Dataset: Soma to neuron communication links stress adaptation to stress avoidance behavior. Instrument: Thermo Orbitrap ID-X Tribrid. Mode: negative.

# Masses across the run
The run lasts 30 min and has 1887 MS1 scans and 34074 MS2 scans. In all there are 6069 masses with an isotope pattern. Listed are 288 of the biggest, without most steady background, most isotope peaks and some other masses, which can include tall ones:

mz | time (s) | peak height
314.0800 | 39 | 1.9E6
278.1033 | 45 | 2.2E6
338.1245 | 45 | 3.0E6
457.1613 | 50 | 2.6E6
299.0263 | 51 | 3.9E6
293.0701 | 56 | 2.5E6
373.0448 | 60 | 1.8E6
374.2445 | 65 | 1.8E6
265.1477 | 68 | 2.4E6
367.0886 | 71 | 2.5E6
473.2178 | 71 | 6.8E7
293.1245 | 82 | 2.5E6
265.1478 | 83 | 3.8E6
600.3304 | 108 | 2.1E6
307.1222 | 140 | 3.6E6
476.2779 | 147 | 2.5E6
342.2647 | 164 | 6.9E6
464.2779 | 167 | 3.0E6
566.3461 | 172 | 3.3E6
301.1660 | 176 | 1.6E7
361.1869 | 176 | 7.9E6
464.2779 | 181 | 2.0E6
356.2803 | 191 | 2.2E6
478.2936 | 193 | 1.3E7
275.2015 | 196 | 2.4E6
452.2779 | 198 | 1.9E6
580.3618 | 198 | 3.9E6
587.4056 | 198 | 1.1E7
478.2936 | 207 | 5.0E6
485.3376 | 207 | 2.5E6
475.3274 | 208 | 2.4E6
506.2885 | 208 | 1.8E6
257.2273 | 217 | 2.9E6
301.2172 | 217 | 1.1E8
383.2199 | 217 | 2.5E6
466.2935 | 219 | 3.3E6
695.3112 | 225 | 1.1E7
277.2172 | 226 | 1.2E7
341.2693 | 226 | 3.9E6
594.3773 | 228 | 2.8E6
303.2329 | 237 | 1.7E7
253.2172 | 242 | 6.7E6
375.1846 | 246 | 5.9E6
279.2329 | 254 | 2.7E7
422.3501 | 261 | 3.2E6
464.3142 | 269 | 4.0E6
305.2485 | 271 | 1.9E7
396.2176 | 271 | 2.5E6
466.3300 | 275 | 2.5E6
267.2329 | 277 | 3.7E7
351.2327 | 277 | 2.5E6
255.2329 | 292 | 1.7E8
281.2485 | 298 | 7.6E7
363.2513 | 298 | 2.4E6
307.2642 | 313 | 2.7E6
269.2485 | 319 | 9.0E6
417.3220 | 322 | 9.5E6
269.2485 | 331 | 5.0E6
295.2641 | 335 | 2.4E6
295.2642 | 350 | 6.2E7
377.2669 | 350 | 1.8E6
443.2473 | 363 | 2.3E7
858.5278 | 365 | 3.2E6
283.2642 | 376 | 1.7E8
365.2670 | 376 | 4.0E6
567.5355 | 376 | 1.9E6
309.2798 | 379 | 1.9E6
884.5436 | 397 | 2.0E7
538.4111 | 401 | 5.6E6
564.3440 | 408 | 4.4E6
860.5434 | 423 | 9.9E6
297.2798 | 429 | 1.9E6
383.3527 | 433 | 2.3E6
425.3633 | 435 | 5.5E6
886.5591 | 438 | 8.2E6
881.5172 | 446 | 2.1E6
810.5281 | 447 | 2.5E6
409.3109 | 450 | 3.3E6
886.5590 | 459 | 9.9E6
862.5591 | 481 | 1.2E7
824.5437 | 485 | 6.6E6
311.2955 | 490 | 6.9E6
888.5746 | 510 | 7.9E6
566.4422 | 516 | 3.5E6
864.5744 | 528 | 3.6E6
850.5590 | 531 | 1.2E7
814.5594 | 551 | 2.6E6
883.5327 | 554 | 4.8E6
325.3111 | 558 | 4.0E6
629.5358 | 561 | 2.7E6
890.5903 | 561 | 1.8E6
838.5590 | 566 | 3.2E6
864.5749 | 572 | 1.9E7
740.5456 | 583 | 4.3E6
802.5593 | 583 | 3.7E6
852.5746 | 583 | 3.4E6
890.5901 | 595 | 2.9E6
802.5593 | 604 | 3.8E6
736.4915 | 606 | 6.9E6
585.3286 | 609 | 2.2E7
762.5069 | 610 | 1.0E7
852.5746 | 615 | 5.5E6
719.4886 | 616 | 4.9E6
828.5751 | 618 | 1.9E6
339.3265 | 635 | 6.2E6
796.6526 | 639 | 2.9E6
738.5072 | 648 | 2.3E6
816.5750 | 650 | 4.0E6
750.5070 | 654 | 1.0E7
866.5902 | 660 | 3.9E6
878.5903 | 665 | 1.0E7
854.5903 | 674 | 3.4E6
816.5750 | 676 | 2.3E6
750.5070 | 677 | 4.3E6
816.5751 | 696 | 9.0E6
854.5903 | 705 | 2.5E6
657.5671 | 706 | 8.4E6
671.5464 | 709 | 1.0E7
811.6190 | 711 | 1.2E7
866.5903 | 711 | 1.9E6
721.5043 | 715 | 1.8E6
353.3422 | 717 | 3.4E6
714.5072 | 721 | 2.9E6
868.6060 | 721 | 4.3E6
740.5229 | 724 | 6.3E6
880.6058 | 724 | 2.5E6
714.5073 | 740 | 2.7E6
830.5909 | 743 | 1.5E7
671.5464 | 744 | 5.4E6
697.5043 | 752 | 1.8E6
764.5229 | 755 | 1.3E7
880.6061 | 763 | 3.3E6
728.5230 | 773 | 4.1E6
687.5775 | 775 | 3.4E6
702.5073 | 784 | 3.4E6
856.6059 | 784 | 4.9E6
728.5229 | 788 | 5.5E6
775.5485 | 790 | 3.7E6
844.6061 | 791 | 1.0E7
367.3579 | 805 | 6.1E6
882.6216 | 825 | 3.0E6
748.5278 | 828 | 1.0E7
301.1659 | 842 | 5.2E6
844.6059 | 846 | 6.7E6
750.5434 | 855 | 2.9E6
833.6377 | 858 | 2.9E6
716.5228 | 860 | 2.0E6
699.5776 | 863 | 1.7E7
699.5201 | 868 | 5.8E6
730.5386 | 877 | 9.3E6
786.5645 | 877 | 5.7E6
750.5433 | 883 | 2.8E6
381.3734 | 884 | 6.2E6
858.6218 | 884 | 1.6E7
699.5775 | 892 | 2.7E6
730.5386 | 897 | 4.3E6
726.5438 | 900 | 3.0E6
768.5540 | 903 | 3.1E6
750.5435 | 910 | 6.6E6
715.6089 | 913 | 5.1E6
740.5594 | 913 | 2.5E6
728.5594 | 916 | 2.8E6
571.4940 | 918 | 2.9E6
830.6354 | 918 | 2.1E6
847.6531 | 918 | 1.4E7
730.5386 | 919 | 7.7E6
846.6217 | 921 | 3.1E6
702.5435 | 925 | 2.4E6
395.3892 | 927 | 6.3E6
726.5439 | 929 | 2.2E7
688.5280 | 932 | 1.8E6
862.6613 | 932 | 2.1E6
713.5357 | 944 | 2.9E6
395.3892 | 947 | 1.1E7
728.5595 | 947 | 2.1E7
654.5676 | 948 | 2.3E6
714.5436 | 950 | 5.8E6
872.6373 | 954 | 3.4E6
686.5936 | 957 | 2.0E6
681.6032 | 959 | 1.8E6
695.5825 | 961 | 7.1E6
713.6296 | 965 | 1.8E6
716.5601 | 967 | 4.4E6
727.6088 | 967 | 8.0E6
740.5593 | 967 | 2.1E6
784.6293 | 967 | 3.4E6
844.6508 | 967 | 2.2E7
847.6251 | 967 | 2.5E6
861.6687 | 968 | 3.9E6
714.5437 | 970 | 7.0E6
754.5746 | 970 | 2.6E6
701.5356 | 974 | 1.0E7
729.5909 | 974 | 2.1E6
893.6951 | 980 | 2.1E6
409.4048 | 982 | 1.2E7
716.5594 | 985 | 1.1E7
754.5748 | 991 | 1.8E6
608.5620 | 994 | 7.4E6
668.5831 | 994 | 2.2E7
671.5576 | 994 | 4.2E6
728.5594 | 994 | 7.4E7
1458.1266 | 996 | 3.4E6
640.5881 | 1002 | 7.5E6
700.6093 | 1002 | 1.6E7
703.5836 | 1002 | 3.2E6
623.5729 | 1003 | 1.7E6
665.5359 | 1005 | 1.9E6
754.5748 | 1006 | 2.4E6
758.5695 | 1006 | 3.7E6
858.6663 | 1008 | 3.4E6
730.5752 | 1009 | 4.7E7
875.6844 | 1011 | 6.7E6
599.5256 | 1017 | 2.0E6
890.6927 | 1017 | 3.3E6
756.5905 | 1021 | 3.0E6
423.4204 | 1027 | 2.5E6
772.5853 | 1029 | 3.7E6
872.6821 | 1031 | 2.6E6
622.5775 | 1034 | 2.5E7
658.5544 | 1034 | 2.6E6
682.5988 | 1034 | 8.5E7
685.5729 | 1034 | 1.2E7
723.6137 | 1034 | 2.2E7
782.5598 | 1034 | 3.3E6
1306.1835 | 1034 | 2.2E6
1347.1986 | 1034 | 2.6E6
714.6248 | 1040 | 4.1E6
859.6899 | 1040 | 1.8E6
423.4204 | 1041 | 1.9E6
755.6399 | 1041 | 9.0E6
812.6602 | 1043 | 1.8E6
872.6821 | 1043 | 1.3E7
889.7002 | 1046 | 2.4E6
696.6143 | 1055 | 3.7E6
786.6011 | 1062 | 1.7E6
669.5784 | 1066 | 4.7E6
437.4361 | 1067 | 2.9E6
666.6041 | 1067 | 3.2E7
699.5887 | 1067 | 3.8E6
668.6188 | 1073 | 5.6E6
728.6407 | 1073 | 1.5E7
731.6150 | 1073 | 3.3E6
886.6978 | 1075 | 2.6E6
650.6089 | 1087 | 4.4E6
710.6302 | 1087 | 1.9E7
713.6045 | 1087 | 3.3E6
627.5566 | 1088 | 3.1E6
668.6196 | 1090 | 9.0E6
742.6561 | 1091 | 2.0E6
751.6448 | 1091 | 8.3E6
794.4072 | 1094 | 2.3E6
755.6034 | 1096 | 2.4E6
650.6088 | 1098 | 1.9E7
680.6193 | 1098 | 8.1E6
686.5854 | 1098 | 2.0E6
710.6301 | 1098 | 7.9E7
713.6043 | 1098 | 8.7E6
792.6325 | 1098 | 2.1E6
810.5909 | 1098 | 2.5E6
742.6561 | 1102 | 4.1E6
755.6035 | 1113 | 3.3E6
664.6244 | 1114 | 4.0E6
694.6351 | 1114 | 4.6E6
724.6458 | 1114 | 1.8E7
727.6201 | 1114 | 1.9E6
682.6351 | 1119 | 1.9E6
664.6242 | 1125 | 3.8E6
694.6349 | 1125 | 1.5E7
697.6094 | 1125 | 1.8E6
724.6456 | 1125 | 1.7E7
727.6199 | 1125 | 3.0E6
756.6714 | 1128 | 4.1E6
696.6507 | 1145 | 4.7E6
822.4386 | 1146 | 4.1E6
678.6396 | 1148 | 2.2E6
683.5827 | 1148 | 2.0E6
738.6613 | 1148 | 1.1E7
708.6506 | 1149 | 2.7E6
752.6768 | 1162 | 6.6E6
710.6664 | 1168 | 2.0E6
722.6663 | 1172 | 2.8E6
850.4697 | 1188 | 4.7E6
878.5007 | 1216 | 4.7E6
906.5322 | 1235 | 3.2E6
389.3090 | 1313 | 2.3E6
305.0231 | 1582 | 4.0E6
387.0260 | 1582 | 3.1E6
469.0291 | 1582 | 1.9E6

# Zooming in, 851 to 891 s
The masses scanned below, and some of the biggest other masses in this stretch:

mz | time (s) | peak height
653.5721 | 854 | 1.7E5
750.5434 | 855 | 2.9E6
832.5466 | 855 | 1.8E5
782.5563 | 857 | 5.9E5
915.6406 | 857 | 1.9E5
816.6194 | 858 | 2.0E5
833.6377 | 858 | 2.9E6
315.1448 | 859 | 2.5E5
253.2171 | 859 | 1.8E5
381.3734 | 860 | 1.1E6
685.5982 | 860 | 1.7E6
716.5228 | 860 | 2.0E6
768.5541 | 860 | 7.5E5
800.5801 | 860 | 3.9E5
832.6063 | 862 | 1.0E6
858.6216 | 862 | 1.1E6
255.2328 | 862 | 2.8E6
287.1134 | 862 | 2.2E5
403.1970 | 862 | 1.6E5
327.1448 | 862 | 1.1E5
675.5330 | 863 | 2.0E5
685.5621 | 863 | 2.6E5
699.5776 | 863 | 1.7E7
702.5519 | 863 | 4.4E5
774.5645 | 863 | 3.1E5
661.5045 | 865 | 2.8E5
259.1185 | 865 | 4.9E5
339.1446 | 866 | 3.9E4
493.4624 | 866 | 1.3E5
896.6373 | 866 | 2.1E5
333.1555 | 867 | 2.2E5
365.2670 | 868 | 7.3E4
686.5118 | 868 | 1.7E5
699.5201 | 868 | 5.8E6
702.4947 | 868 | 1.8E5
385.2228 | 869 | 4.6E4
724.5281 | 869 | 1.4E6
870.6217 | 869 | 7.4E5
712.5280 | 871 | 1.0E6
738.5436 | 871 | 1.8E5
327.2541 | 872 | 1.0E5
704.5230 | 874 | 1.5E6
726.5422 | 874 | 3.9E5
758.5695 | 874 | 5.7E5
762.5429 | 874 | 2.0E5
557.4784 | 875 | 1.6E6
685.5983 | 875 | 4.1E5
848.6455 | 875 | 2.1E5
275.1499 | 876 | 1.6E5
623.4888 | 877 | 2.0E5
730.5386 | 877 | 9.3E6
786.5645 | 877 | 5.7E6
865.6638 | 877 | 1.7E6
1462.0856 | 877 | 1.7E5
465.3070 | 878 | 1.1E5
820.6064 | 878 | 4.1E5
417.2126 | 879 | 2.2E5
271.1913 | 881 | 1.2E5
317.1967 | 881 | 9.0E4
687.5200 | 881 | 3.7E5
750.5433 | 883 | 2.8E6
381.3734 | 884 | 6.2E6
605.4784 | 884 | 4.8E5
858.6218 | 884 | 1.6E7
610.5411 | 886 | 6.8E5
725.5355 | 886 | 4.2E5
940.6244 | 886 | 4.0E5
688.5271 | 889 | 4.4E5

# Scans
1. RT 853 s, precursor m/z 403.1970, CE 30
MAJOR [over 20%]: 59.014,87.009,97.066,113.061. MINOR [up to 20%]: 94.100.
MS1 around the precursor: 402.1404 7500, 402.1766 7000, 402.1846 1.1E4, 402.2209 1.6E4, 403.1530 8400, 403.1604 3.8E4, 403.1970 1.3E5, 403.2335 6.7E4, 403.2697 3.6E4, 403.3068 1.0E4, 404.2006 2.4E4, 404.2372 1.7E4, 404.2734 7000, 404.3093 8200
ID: Ion formula C19H31O9-; adduct and structure open. Confidence 0.94.
Peak assignments:
- 113.061 C6H9O2-
- 97.066 C6H9O-
- 87.009 C3H3O3-
- 59.014 C2H3O2-

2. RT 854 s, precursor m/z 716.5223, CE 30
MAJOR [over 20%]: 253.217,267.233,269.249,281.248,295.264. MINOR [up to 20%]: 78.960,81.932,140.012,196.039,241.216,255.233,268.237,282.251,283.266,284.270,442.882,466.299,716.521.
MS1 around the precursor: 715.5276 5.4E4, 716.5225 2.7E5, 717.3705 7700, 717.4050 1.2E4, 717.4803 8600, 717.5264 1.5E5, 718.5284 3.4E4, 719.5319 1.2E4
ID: phosphatidylethanolamine; PE 17:0_17:1; C39H76NO8P; [M-H]-.
Peak assignments:
- 716.521 precursor
- 295.264 C19H35O2-
- 281.248 C18H33O2-
- 269.249 C17H33O2-
- 267.233 C17H31O2-
- 255.233 C16H31O2-
- 253.217 C16H29O2-
- 196.039 C5H11NO5P-
- 140.012 C2H7NO4P-

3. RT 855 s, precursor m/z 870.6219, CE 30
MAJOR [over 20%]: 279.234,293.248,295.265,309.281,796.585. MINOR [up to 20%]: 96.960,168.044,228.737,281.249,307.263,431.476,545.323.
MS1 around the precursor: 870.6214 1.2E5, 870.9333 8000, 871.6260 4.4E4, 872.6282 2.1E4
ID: PC 38:3, C46H86NO8P, [M+CH3COO]-; phosphatidylcholine by its class-specific fragments.
Peak assignments:
- 796.585 C45H83NO8P- loss of C3H6O2
- 545.323 C28H50O8P-
- 295.265 C19H35O2-
- 293.248 C19H33O2-
- 281.249 C18H33O2-
- 168.044 C4H11NO4P-

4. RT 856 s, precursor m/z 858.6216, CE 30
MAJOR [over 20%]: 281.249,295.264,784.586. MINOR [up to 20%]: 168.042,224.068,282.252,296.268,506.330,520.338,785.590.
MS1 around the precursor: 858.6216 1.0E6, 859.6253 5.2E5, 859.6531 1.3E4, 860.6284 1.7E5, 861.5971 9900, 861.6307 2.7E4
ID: Lipid: PC 18:1_19:1 (C45H86NO8P, [M+CH3COO]-).
Peak assignments:
- 784.586 C44H83NO8P- loss of C3H6O2
- 295.264 C19H35O2-
- 281.249 C18H33O2-

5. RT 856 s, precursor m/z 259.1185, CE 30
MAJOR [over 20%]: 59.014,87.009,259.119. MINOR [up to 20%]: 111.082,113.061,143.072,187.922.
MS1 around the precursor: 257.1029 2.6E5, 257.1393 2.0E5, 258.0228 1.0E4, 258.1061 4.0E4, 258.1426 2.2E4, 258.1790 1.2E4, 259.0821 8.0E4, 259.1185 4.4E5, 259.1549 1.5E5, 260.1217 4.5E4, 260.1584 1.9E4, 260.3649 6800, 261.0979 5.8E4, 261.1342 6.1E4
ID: Ion formula C12H19O6-; adduct and structure open. Confidence 1.00.
Peak assignments:
- 259.119 precursor
- 113.061 C6H9O2-
- 111.082 C7H11O-
- 87.009 C3H3O3-
- 59.014 C2H3O2-

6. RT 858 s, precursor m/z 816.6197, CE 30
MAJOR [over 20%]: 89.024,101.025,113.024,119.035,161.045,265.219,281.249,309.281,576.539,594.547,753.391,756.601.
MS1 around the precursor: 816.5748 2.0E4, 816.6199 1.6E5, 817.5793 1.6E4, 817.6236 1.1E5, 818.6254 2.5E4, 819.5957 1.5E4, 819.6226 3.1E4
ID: Ion formula C45H86NO11-; adduct and structure open. Confidence 0.97. Likely class: Sphingolipids.
Peak assignments:
- 756.601 C43H82NO9- loss of C2H4O2
- 594.547 C37H72NO4-
- 281.249 C18H33O2-
- 161.045 C6H9O5-
- 119.035 C4H7O4-
- 113.024 C5H5O3-
- 101.025 C4H5O3-
- 89.024 C3H5O3-

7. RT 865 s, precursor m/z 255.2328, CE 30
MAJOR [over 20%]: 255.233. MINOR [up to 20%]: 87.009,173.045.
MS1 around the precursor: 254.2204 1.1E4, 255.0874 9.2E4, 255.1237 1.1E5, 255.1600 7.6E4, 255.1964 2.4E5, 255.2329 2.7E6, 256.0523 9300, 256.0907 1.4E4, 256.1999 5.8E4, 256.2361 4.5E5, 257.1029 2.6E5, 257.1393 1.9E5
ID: Ion formula C16H31O2-; adduct and structure open. A better scan would help confirm this.

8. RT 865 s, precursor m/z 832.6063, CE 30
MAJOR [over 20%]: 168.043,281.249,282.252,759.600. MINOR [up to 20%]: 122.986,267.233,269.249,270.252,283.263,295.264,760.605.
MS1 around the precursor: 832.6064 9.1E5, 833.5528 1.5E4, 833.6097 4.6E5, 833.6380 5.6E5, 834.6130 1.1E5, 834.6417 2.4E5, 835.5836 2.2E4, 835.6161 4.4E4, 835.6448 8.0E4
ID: Tentative composition C45H87NO10P-.

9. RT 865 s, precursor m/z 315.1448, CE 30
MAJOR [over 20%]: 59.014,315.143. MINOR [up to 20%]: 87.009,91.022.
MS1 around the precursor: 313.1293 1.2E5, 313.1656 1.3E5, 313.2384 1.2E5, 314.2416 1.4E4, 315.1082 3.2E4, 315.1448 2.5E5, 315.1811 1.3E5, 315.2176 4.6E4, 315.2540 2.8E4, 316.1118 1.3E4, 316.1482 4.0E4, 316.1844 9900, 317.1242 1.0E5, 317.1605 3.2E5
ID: Ion formula C15H23O7-; adduct and structure open. A better scan would help confirm this. Confidence 0.93.
Peak assignments:
- 315.143 precursor
- 87.009 C3H3O3-
- 59.014 C2H3O2-

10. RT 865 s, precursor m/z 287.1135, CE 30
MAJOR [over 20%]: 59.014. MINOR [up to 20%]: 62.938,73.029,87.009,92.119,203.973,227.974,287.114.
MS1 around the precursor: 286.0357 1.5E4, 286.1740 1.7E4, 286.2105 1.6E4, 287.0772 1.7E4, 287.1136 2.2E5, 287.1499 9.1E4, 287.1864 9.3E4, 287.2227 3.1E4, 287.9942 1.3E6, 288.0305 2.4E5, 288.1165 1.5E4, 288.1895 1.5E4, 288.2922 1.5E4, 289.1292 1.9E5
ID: Tentative composition C13H19O7-. Confidence 0.56. The spectrum may be mixed.
Peak assignments:
- 287.114 precursor
- 87.009 C3H3O3-
- 73.029 C3H5O2-
- 59.014 C2H3O2-

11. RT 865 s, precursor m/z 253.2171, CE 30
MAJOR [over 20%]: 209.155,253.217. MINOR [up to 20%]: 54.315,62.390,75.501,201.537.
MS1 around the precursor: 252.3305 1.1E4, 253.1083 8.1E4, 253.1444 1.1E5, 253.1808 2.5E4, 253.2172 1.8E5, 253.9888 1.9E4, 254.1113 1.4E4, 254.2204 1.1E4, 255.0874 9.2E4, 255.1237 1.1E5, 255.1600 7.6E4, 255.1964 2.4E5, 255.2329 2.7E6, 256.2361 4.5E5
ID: Ion formula C16H29O2-; adduct and structure open. A better scan would help confirm this. Confidence 0.98. The spectrum may be mixed.
Peak assignments:
- 253.217 precursor
- 209.155 C13H21O2- loss of C3H8

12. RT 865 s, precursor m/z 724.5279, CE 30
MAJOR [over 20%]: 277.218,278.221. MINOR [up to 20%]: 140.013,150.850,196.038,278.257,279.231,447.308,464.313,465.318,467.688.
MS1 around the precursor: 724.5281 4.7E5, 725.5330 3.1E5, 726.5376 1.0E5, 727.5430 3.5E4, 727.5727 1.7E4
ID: Probably PE O-36:4, C41H76NO7P, as [M-H]-. A better scan would help confirm this. Confidence 0.81.
Peak assignments:
- 277.218 C18H29O2-

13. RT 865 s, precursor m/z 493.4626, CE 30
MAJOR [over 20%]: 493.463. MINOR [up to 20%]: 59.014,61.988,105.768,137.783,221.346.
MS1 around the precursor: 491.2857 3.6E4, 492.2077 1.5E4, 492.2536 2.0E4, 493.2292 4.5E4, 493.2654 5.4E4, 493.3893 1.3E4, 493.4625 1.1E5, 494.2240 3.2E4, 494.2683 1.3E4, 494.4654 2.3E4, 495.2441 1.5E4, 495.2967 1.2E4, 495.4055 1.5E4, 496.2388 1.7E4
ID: Tentative composition C32H61O3-. A better scan would help confirm this. The spectrum may be mixed.

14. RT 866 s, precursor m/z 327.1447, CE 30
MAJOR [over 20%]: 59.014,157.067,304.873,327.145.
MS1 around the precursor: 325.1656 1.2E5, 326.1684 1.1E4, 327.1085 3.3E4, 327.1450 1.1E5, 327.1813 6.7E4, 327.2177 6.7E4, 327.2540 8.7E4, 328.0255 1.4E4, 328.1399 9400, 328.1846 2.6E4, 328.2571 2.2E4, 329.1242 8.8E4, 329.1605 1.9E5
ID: Tentative composition C16H23O7-. A better scan would help confirm this. Confidence 0.87. The spectrum may be mixed.
Peak assignments:
- 327.145 precursor
- 59.014 C2H3O2-

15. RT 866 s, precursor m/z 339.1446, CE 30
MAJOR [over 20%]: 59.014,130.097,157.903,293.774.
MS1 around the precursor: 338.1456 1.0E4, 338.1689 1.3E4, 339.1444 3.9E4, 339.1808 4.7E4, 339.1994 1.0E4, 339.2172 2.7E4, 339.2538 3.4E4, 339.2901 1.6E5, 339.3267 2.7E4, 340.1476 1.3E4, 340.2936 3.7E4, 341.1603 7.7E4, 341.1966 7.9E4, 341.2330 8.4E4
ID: Ion formula C17H23O7-; adduct and structure open. Another ion of the same compound would help confirm this. The spectrum may be mixed.

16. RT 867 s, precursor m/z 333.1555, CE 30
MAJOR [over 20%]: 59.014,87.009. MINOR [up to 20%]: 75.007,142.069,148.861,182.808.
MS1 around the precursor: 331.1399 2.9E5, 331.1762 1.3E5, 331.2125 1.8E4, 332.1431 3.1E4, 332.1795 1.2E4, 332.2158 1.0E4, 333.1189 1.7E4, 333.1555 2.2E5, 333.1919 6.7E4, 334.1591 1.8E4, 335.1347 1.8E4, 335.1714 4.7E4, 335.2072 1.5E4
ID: Tentative composition C15H25O8-. Confidence 0.65.
Peak assignments:
- 87.009 C3H3O3-
- 59.014 C2H3O2-

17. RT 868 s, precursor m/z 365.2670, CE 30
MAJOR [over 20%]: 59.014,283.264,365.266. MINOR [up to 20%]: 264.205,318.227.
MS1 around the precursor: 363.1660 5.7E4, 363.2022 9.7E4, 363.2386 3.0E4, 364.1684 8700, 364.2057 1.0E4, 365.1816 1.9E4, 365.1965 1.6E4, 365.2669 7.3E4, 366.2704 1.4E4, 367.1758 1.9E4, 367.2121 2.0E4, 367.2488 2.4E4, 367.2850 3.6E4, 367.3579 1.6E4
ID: Tentative composition C20H38NaO4-. Another ion of the same compound would help confirm this. Confidence 0.83.
Peak assignments:
- 365.266 precursor
- 283.264 C18H35O2- loss of C2H3NaO2
- 59.014 C2H3O2-

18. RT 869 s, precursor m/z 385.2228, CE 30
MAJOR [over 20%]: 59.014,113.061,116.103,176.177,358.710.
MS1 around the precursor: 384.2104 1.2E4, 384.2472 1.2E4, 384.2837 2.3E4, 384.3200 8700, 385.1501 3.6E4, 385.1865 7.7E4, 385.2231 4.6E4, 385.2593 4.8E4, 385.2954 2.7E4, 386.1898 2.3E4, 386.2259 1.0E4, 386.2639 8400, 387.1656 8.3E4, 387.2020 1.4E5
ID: Tentative composition C20H33O7-. Confidence 0.70. The spectrum may be mixed.
Peak assignments:
- 113.061 C6H9O2-
- 59.014 C2H3O2-

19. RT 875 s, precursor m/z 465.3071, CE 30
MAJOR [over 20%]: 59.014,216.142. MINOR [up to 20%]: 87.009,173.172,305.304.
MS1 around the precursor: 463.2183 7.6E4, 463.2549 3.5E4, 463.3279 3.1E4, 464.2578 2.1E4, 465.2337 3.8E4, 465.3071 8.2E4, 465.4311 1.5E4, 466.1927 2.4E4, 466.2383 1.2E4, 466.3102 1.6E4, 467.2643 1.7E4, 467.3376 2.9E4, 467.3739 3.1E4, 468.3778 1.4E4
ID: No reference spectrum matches. Tentative formulas, best first: C23H45O9- 0.20.

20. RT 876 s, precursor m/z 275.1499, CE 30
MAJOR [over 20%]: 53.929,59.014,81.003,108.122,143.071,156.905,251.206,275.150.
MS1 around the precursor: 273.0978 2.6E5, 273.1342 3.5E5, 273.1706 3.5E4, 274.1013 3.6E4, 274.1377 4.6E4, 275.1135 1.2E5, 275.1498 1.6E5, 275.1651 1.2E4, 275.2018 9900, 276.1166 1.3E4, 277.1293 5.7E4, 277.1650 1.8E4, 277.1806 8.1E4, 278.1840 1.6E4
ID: Ion formula C13H23O6-; adduct and structure open. A better scan would help confirm this.

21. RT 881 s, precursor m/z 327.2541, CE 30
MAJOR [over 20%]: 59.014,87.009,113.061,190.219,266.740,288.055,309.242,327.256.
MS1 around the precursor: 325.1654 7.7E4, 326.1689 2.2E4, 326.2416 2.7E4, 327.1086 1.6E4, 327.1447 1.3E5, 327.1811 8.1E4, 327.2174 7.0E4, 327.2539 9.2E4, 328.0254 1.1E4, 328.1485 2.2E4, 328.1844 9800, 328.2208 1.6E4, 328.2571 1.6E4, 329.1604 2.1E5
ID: Ion formula C19H35O4-; adduct and structure open. The spectrum may be mixed.

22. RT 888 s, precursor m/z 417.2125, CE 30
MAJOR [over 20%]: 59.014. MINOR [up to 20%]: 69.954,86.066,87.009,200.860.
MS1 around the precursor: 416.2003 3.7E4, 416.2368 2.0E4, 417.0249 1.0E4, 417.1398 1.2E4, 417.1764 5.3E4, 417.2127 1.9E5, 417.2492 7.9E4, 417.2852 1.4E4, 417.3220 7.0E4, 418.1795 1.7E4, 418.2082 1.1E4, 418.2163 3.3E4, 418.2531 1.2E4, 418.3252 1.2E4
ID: Ion formula C20H33O9-; adduct and structure open. Confidence 0.90.
Peak assignments:
- 87.009 C3H3O3-
- 59.014 C2H3O2-

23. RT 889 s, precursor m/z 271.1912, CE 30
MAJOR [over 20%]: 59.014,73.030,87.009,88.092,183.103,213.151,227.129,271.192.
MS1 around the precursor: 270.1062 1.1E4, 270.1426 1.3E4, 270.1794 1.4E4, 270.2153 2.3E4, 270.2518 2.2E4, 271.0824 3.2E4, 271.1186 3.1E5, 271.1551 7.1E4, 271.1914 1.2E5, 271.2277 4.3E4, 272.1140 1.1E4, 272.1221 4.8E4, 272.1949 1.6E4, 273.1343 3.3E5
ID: Ion formula C15H27O4-; adduct and structure open. Confidence 1.00.
Peak assignments:
- 271.192 precursor
- 227.129 C12H19O4- loss of C3H8
- 183.103 C10H15O3- loss of C5H12O
- 87.009 C3H3O3-
- 73.030 C3H5O2-
- 59.014 C2H3O2-

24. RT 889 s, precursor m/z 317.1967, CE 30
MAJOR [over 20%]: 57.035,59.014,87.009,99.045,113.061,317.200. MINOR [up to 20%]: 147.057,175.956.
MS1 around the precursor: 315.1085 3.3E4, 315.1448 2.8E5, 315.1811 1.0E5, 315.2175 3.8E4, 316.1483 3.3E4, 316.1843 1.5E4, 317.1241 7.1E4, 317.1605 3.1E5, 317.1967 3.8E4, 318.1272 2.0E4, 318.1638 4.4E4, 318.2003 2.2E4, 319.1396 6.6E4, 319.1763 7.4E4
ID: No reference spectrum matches. Formula: undetermined. The spectrum may be mixed.

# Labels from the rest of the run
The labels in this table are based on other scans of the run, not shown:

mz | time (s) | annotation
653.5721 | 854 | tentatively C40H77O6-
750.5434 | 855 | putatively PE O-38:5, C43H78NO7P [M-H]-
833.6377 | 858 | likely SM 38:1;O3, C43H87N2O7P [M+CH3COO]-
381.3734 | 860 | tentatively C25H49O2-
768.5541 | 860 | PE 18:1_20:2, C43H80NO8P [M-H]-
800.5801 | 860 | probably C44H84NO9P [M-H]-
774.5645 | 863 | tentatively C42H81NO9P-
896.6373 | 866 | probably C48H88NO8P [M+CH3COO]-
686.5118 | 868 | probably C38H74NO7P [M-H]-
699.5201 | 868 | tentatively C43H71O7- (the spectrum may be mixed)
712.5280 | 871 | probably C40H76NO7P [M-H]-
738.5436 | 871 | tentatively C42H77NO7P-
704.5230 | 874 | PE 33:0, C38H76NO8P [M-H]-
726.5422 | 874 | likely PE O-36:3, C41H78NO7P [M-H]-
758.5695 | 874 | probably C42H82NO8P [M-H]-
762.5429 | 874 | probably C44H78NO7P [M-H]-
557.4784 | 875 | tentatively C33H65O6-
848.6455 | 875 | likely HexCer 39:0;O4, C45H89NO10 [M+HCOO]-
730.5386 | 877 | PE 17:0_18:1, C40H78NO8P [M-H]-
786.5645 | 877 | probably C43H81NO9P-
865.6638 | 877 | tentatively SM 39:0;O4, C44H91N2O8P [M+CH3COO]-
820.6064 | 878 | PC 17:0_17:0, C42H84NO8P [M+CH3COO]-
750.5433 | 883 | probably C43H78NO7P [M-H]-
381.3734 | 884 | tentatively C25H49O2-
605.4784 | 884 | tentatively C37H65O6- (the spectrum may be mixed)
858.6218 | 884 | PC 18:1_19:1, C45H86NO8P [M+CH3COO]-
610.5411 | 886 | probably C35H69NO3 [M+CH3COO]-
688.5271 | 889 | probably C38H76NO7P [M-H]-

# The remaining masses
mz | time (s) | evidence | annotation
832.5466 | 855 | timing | probably [M-H+CH3COONa]- of the molecule that gives 750.5434 (putatively PE O-38:5)
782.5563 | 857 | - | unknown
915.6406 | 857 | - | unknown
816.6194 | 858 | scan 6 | C45H86NO11-
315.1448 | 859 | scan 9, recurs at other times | probably C15H23O7- (perhaps background, or a peak's tail)
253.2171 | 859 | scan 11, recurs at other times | probably C16H29O2- (the spectrum may be mixed) (perhaps background, or a peak's tail)
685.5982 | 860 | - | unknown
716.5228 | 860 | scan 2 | PE 17:0_17:1, C39H76NO8P [M-H]-
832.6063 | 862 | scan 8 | tentatively C45H87NO10P-
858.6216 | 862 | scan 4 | PC 18:1_19:1, C45H86NO8P [M+CH3COO]-
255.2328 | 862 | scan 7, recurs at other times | probably C16H31O2- (perhaps background, or a peak's tail)
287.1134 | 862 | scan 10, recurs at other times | tentatively C13H19O7- (the spectrum may be mixed) (perhaps background, or a peak's tail)
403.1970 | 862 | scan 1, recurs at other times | C19H31O9- (perhaps background, or a peak's tail)
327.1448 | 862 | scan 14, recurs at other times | tentatively C16H23O7- (the spectrum may be mixed) (perhaps background, or a peak's tail)
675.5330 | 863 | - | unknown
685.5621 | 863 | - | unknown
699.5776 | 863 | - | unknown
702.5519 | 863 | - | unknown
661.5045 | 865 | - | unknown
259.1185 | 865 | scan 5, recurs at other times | C12H19O6- (perhaps background, or a peak's tail)
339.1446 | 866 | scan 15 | probably C17H23O7- (the spectrum may be mixed)
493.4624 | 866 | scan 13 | tentatively C32H61O3- (the spectrum may be mixed)
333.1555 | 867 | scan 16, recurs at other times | tentatively C15H25O8- (perhaps background, or a peak's tail)
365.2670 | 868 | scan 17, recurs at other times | tentatively C20H38NaO4- (perhaps background, or a peak's tail)
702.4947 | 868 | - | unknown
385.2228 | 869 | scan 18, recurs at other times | tentatively C20H33O7- (the spectrum may be mixed) (perhaps background, or a peak's tail)
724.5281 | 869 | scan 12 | likely PE O-36:4, C41H76NO7P [M-H]-
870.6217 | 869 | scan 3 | PC 38:3, C46H86NO8P [M+CH3COO]-
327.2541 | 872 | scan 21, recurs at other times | probably C19H35O4- (the spectrum may be mixed) (perhaps background, or a peak's tail)
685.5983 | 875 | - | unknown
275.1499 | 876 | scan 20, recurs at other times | probably C13H23O6- (perhaps background, or a peak's tail)
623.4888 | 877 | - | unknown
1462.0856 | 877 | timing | probably [2M-H]- of the molecule that gives 730.5386 (PE 17:0_18:1)
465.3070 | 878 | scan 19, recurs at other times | unknown (perhaps background, or a peak's tail)
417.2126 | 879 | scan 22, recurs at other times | C20H33O9- (perhaps background, or a peak's tail)
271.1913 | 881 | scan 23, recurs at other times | C15H27O4- (perhaps background, or a peak's tail)
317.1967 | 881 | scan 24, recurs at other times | unknown (perhaps background, or a peak's tail)
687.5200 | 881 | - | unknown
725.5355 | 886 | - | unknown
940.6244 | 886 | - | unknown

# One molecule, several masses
- At 855 s, 2 masses probably come from one molecule, putatively PE O-38:5 (C43H78NO7P): 750.5434 [M-H]- and 832.5466 [M-H+CH3COONa]-.
- At 877 s, 2 masses probably come from one molecule, PE 17:0_18:1 (C40H78NO8P): 730.5386 [M-H]- and 1462.0856 [2M-H]-.